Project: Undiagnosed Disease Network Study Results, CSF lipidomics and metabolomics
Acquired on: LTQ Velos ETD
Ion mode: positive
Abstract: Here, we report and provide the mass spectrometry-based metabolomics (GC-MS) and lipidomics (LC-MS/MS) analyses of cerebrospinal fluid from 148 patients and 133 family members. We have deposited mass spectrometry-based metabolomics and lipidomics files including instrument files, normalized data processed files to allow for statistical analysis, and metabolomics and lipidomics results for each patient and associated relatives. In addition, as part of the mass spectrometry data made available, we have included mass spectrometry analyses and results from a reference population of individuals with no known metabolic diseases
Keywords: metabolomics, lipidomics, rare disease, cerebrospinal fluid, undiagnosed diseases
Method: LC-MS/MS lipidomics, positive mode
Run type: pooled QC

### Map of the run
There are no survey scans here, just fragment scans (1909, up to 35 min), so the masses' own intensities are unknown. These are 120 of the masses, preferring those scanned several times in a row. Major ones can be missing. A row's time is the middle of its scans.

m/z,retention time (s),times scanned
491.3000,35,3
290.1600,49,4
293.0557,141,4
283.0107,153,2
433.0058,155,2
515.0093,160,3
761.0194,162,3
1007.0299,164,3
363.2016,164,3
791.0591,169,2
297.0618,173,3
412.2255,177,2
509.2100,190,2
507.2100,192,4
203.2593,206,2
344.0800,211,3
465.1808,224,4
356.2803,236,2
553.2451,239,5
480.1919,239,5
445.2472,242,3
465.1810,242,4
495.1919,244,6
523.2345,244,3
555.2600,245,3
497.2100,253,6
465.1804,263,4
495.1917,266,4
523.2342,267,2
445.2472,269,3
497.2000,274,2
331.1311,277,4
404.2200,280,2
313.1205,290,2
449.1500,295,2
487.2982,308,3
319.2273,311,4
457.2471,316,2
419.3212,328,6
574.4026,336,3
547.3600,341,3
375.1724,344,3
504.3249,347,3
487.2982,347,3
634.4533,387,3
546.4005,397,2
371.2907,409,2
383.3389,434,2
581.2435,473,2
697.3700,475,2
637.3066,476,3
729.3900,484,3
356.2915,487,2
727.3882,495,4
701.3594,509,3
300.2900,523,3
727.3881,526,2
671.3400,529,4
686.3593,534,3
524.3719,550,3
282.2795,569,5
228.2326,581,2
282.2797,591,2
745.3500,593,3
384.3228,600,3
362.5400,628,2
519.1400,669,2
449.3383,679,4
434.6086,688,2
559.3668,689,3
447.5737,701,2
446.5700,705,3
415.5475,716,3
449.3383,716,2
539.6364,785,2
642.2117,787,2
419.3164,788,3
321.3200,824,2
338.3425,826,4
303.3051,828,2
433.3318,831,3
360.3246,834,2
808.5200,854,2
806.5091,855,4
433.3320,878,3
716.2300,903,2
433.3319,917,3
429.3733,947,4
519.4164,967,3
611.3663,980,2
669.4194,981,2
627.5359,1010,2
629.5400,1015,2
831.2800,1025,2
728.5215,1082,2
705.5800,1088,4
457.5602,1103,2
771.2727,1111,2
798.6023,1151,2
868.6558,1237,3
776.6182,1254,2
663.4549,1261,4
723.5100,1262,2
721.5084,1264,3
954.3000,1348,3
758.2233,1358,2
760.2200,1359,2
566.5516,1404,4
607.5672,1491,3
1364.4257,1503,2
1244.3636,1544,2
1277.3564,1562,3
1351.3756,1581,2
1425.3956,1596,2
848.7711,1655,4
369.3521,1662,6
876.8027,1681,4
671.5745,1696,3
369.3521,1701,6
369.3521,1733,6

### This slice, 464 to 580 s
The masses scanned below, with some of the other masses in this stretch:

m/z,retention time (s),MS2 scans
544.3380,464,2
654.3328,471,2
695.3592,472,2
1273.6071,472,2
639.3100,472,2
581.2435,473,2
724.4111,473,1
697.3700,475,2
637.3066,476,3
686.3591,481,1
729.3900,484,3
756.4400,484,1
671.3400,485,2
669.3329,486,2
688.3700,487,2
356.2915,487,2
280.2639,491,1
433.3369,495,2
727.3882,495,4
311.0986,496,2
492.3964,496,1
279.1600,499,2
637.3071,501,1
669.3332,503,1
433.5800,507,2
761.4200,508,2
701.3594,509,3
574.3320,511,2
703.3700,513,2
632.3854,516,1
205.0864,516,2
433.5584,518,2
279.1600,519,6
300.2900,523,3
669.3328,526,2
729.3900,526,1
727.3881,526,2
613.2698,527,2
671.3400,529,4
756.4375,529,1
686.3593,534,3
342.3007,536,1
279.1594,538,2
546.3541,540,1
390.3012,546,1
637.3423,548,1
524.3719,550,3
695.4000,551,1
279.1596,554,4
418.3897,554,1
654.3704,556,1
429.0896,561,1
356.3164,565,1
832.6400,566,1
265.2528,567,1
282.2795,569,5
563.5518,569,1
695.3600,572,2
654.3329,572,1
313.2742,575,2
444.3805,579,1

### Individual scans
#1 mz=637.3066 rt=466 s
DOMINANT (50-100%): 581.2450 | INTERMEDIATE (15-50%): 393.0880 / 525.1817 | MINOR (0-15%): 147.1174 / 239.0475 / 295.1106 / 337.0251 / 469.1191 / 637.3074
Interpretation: Tentative composition C33H51O8P2+. This ion alone may not settle the call.
Peaks: 337.0251 = C11H15O8P2+; 393.0880 = C15H23O8P2+; 469.1191 = C21H27O8P2+; 525.1817 = C25H35O8P2+; 581.2450 = C29H43O8P2+; 637.3074 = precursor

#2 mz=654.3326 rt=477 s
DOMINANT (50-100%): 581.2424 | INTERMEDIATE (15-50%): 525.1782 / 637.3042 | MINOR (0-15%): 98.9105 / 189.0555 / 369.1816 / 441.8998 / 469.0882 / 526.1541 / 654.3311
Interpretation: C33H54NO8P2+; most likely C33H50O8P2 as [M+NH4]+. No structure assigned. A better scan would help confirm this.
Structure candidates for C33H50O8P2 [M+NH4]+, most likely first: CC(C)(C)c1ccc(OP2(=O)OCC3(CO2)COP(=O)(Oc2ccc(C(C)(C)C)cc2C(C)(C)C)OC3)c(C(C)(C)C)c1, p=28%; not listed, p=72%
Peaks: 189.0555 = C11H9O3+; 581.2424 = C29H43O8P2+; 637.3042 = C33H51O8P2+; 654.3311 = precursor

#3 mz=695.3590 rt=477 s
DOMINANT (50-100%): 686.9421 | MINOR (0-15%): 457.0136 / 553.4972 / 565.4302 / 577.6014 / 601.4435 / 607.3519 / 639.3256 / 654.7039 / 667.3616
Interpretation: Tentative composition C35H57N2O8P2+. This ion alone may not settle the call. Much of the strong signal is not assigned to this ion.

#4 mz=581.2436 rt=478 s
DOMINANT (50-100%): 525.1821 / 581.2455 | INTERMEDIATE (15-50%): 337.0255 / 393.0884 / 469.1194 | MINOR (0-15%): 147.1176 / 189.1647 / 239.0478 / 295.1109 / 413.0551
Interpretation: Formula candidates: C29H43O8P2+, score 0.13. Precursor loses C4H8 to 525.1821. Fragments with one fitting formula: 147.1176 C11H15+.

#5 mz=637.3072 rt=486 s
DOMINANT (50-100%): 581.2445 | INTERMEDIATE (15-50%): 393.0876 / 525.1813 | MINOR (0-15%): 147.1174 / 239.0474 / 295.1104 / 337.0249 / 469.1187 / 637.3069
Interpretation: Appears at about the same time as scan 2, and the two masses fit one molecule, C33H50O8P2, as [M+NH4]+ there and [M+H]+ here. The ion is then C33H51O8P2+.
Peaks: 337.0249 = C11H15O8P2+; 393.0876 = C15H23O8P2+; 525.1813 = C25H35O8P2+; 581.2445 = C29H43O8P2+; 637.3069 = precursor

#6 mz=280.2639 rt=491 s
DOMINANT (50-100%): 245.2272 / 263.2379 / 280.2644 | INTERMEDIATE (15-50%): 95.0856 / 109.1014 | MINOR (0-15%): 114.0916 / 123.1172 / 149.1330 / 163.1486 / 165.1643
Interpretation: The ion is C18H34NO+.
Peaks: 95.0856 = C7H11+; 109.1014 = C8H13+; 114.0916 = C6H12NO+; 123.1172 = C9H15+; 149.1330 = C11H17+; 163.1486 = C12H19+; 165.1643 = C12H21+; 245.2272 = C18H29+; 263.2379 = C18H31O+; 280.2644 = precursor

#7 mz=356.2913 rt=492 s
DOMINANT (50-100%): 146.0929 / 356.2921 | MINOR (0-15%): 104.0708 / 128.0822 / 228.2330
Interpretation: C19H38N3O3+; most likely C19H37N3O3 as [M+H]+. No structure assigned.
Structure candidates for C19H37N3O3 [M+H]+, most likely first: CCCCCCCCCCCCCC(=O)NC(=N)N(C)CC(=O)OC (in silico), p=15%; not listed, p=85%
Peaks: 104.0708 = C4H10NO2+; 128.0822 = C5H10N3O+; 146.0929 = C5H12N3O2+; 356.2921 = precursor

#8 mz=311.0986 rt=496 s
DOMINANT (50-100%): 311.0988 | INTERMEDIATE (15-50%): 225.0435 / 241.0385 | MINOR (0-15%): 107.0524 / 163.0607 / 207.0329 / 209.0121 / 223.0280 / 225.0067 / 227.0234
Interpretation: Reads as siloxane background ion.

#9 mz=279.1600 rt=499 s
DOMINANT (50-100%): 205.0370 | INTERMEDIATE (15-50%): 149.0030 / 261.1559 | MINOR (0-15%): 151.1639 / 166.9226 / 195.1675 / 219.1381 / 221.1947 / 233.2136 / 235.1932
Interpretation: Tentative composition C16H23O4+. A better scan would help confirm this. Much of the strong signal is not assigned to this ion.

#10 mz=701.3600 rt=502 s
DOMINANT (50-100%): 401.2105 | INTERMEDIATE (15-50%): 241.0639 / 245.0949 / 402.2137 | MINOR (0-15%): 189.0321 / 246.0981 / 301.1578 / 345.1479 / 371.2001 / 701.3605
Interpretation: Tentative composition C35H59O10P2+.
Peaks: 189.0321 = C7H10O4P+; 241.0639 = C11H14O4P+; 245.0949 = C11H18O4P+; 401.2105 = C20H34O6P+; 701.3605 = precursor

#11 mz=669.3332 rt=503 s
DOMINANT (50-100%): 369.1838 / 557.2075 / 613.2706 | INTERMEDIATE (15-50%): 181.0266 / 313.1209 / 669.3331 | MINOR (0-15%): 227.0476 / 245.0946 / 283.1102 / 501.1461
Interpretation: Formula candidates: C34H55O9P2+, score 0.14. Precursor loses C4H8 to 613.2706.

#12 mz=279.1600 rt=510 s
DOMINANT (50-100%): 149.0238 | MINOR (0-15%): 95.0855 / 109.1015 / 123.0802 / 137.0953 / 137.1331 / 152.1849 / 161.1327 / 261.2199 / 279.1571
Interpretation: [M+H]+ of C16H22O4; a weak lead is Dibutyl phthalate, CCCCOC(=O)c1ccccc1C(=O)OCCCC or something close to it. Class: Benzene and substituted derivatives.
Peaks: 149.0238 = C8H5O3+; 279.1571 = precursor

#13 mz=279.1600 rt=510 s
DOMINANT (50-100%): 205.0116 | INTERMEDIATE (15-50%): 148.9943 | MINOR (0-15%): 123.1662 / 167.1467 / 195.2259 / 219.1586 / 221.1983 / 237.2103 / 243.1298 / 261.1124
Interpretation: The ion is C16H23O4+. A better scan would help confirm this. Much of the strong signal is not assigned to this ion.

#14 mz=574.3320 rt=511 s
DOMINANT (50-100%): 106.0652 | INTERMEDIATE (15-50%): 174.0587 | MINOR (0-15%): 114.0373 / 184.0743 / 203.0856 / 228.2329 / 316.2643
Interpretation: Formula candidates: C31H48N3O5S+, score 0.45. Fragments with one fitting formula: 106.0652 C7H8N+.

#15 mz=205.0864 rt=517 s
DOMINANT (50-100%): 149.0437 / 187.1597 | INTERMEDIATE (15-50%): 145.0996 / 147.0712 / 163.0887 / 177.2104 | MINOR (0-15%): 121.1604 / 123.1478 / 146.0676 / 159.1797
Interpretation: Tentative composition C12H13O3+. A better scan would help confirm this. Much of the strong signal is not assigned to this ion.

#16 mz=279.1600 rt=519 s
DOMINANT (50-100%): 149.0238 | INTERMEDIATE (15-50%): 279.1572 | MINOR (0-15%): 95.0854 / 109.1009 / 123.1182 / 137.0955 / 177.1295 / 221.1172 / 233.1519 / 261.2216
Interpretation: [M+H]+ of C16H22O4; a weak lead is Dibutyl phthalate, CCCCOC(=O)c1ccccc1C(=O)OCCCC or something close to it. Class: Benzene and substituted derivatives.
Peaks: 149.0238 = C8H5O3+; 279.1572 = precursor

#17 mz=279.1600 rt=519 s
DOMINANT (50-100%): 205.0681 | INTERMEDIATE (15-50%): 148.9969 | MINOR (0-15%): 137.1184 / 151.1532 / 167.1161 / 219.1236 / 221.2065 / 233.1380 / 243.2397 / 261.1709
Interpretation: The ion is C16H23O4+. A better scan would help confirm this. Much of the strong signal is not assigned to this ion.

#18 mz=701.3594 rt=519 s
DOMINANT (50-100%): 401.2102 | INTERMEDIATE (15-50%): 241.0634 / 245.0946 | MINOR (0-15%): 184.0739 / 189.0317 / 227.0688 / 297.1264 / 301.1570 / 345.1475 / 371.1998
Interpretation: Tentative composition C35H59O10P2+.
Peaks: 189.0317 = C7H10O4P+; 241.0634 = C11H14O4P+; 245.0946 = C11H18O4P+; 401.2102 = C20H34O6P+

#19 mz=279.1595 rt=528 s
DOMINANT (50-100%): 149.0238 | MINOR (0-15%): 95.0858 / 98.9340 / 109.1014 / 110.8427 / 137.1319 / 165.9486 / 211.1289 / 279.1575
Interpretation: [M+H]+ of C16H22O4; a weak lead is Dibutyl phthalate, CCCCOC(=O)c1ccccc1C(=O)OCCCC or something close to it. Class: Benzene and substituted derivatives.
Peaks: 95.0858 = C7H11+; 149.0238 = C8H5O3+; 279.1575 = precursor

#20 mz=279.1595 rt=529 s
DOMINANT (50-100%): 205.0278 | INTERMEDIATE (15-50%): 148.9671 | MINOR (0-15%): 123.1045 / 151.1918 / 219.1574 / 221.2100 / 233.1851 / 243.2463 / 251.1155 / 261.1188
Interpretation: The ion is C16H23O4+. A better scan would help confirm this. Much of the strong signal is not assigned to this ion.

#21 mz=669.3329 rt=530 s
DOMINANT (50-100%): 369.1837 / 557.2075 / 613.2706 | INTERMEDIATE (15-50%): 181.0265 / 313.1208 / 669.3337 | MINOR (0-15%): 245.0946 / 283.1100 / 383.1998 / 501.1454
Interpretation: Formula candidates: C41H46N2NaO5+, score 0.11. Precursor loses C4H8 to 613.2706.

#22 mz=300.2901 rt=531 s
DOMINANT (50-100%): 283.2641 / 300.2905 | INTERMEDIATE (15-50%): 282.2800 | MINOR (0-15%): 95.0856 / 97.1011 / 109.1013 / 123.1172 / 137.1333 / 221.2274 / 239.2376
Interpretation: Likely Palmitoylethanolamide, CCCCCCCCCCCCCCCC(=O)NCCO or a close isomer (C18H37NO2, [M+H]+). Class: Organonitrogen compounds.
Peaks: 95.0856 = C7H11+; 97.1011 = C7H13+; 109.1013 = C8H13+; 123.1172 = C9H15+; 239.2376 = C16H31O+; 282.2800 = C18H36NO+; 283.2641 = C18H35O2+; 300.2905 = precursor

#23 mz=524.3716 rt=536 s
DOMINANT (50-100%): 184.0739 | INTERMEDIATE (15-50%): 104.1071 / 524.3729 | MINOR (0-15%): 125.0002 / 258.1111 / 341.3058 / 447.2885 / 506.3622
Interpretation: lysophosphatidylcholine; LPC 18:0; C26H54NO7P; [M+H]+. The spectrum gives chain length, not branching or attachment site.
Peaks: 104.1071 = C5H14NO+; 184.0739 = C5H15NO4P+; 506.3622 = C26H53NO6P+; 524.3729 = precursor

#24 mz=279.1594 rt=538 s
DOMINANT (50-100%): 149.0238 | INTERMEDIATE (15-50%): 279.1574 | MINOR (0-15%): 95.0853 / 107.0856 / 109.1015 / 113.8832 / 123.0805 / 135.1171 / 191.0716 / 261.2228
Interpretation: [M+H]+ of C16H22O4; a weak lead is Dibutyl phthalate, CCCCOC(=O)c1ccccc1C(=O)OCCCC or something close to it. Class: Benzene and substituted derivatives.
Peaks: 149.0238 = C8H5O3+; 279.1574 = precursor

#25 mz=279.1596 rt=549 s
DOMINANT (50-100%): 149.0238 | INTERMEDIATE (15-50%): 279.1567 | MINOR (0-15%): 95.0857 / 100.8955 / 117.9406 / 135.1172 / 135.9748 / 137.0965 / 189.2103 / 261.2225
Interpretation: [M+H]+ of C16H22O4; a weak lead is Dibutyl phthalate, CCCCOC(=O)c1ccccc1C(=O)OCCCC or something close to it. Class: Benzene and substituted derivatives.
Peaks: 149.0238 = C8H5O3+; 279.1567 = precursor

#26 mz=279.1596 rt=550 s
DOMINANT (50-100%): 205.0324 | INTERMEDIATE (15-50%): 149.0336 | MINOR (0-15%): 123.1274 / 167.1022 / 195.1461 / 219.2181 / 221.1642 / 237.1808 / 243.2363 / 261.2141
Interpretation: The ion is C16H23O4+. A better scan would help confirm this. Much of the strong signal is not assigned to this ion.

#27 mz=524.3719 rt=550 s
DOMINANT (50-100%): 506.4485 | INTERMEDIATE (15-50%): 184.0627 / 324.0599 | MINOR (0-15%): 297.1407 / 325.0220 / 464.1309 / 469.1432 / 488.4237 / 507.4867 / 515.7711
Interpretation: Tentative composition C26H55NO7P+. Much of the strong signal is not assigned to this ion.

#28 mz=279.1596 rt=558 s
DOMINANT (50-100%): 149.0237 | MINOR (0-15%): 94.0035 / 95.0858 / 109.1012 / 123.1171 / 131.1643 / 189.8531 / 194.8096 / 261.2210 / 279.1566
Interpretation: [M+H]+ of C16H22O4; a weak lead is Dibutyl phthalate, CCCCOC(=O)c1ccccc1C(=O)OCCCC or something close to it. Class: Benzene and substituted derivatives.
Peaks: 109.1012 = C8H13+; 149.0237 = C8H5O3+; 279.1566 = precursor

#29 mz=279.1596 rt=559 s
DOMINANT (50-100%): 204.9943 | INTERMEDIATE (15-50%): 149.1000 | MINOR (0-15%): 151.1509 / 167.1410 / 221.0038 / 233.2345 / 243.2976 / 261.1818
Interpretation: The ion is C16H23O4+. A better scan would help confirm this. Much of the strong signal is not assigned to this ion.

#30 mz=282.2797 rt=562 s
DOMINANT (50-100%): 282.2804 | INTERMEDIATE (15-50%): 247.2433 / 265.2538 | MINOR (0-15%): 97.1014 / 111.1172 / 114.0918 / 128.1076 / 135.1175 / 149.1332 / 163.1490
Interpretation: Tentatively the lipid FA 18:1 amide (C18H35NO, [M+H]+).
Peaks: 97.1014 = C7H13+; 111.1172 = C8H15+; 114.0918 = C6H12NO+; 128.1076 = C7H14NO+; 135.1175 = C10H15+; 149.1332 = C11H17+; 247.2433 = C18H31+; 265.2538 = C18H33O+; 282.2804 = precursor

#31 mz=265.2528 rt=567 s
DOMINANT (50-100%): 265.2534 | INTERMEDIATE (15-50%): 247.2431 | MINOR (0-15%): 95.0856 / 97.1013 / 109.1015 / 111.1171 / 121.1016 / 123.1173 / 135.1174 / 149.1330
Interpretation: Comes out with scan 30, and together they fit one molecule, C18H35NO, as [M+H]+ there and [M+H-NH3]+ here. That would make the ion C18H33O+.
Peaks: 95.0856 = C7H11+; 97.1013 = C7H13+; 109.1015 = C8H13+; 111.1171 = C8H15+; 121.1016 = C9H13+; 123.1173 = C9H15+; 135.1174 = C10H15+; 149.1330 = C11H17+; 247.2431 = C18H31+; 265.2534 = precursor

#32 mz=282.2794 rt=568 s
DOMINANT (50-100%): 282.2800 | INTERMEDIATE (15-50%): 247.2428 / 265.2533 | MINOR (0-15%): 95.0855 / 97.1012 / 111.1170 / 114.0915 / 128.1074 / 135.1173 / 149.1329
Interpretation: The ion is C18H36NO+. Class: Fatty Acyls.
Peaks: 95.0855 = C7H11+; 97.1012 = C7H13+; 111.1170 = C8H15+; 114.0915 = C6H12NO+; 128.1074 = C7H14NO+; 135.1173 = C10H15+; 149.1329 = C11H17+; 247.2428 = C18H31+; 265.2533 = C18H33O+; 282.2800 = precursor

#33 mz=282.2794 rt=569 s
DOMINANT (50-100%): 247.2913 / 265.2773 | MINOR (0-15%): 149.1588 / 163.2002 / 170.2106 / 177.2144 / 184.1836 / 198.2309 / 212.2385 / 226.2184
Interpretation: Tentatively the lipid FA 18:1 amide (C18H35NO, [M+H]+). A better scan would help confirm this.

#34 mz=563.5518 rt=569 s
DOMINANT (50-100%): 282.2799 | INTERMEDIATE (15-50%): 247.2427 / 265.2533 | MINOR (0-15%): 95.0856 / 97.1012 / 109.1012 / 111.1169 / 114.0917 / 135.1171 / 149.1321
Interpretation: Comes out with scan 30, and together they fit one molecule, C18H35NO, as [M+H]+ there and [2M+H]+ here. That would make the ion C36H71N2O2+.
Peaks: 95.0856 = C7H11+; 97.1012 = C7H13+; 109.1012 = C8H13+; 111.1169 = C8H15+; 114.0917 = C6H12NO+; 135.1171 = C10H15+; 149.1321 = C11H17+; 247.2427 = C18H31+; 265.2533 = C18H33O+; 282.2799 = C18H36NO+

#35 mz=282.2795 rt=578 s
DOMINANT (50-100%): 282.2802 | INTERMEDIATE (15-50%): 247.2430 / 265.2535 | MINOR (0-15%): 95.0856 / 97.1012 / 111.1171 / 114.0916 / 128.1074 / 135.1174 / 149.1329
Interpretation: Tentatively the lipid FA 18:1 amide (C18H35NO, [M+H]+).
Peaks: 95.0856 = C7H11+; 97.1012 = C7H13+; 111.1171 = C8H15+; 114.0916 = C6H12NO+; 128.1074 = C7H14NO+; 135.1174 = C10H15+; 149.1329 = C11H17+; 247.2430 = C18H31+; 265.2535 = C18H33O+; 282.2802 = precursor

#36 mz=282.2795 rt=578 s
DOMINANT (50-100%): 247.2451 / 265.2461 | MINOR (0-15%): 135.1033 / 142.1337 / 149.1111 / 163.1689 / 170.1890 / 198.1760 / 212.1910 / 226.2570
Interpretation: Tentative composition C18H36NO+. Much of the strong signal is not assigned to this ion.

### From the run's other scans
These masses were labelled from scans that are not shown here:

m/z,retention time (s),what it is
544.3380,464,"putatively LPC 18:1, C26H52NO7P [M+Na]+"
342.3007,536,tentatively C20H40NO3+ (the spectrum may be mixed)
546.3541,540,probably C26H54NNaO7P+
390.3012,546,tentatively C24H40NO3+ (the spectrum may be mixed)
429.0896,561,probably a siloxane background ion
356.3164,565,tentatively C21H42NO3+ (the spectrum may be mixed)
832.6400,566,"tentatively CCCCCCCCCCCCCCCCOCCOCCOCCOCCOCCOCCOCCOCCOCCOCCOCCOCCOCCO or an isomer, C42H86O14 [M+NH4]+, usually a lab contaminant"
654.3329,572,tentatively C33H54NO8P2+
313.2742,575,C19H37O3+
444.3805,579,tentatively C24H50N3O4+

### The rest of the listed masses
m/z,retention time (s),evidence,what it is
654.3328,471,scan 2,probably C33H50O8P2 [M+NH4]+
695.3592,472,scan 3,tentatively C35H57N2O8P2+ (the spectrum may be mixed)
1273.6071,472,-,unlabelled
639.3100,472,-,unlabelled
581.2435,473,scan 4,unlabelled
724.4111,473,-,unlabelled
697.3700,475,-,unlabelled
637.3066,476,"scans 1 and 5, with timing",probably [M+H]+ of the molecule that gives 654.3328 (C33H50O8P2)
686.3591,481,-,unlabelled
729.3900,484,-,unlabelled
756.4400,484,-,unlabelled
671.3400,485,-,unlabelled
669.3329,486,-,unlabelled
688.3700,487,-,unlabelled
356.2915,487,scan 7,probably C19H37N3O3 [M+H]+
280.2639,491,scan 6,C18H34NO+
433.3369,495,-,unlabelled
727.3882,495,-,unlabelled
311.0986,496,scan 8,probably a siloxane background ion
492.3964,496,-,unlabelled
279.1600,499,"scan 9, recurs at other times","tentatively C16H23O4+ (the spectrum may be mixed) (perhaps background, or a peak's tail)"
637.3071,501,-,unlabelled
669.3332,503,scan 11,unlabelled
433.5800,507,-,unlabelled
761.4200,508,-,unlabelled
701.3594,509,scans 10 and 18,tentatively C35H59O10P2+
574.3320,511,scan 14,unlabelled
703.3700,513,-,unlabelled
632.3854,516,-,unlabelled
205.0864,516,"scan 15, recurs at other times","tentatively C12H13O3+ (the spectrum may be mixed) (perhaps background, or a peak's tail)"
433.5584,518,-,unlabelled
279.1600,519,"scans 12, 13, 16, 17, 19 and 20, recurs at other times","tentatively Dibutyl phthalate or an isomer, C16H22O4 [M+H]+, usually a lab contaminant (perhaps background, or a peak's tail)"
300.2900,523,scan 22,"likely Palmitoylethanolamide or an isomer, C18H37NO2 [M+H]+"
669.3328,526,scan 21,unlabelled
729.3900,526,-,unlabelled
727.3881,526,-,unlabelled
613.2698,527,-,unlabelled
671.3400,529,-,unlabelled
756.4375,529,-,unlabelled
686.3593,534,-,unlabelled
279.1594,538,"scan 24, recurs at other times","tentatively Dibutyl phthalate or an isomer, C16H22O4 [M+H]+, usually a lab contaminant (perhaps background, or a peak's tail)"
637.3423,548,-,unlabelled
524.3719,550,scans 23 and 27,"LPC 18:0, C26H54NO7P [M+H]+"
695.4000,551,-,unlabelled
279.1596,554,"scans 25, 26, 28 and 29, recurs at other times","tentatively Dibutyl phthalate or an isomer, C16H22O4 [M+H]+, usually a lab contaminant (perhaps background, or a peak's tail)"
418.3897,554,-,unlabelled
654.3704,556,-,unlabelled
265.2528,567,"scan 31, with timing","probably [M+H-NH3]+ of the molecule that gives 282.2795 (tentatively FA 18:1 amide), usually a lab contaminant"
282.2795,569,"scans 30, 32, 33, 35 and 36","tentatively FA 18:1 amide, C18H35NO [M+H]+, usually a lab contaminant"
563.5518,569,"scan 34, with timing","probably [2M+H]+ of the molecule that gives 282.2795 (tentatively FA 18:1 amide), usually a lab contaminant"
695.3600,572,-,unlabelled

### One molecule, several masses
- At 471 s, 2 masses probably come from one molecule, C33H50O8P2: 654.3328 [M+NH4]+ and 637.3066 [M+H]+.
- At 569 s, 3 masses probably come from one molecule, tentatively FA 18:1 amide (C18H35NO), usually a lab contaminant: 282.2795 [M+H]+, 563.5518 [2M+H]+ and 265.2528 [M+H-NH3]+.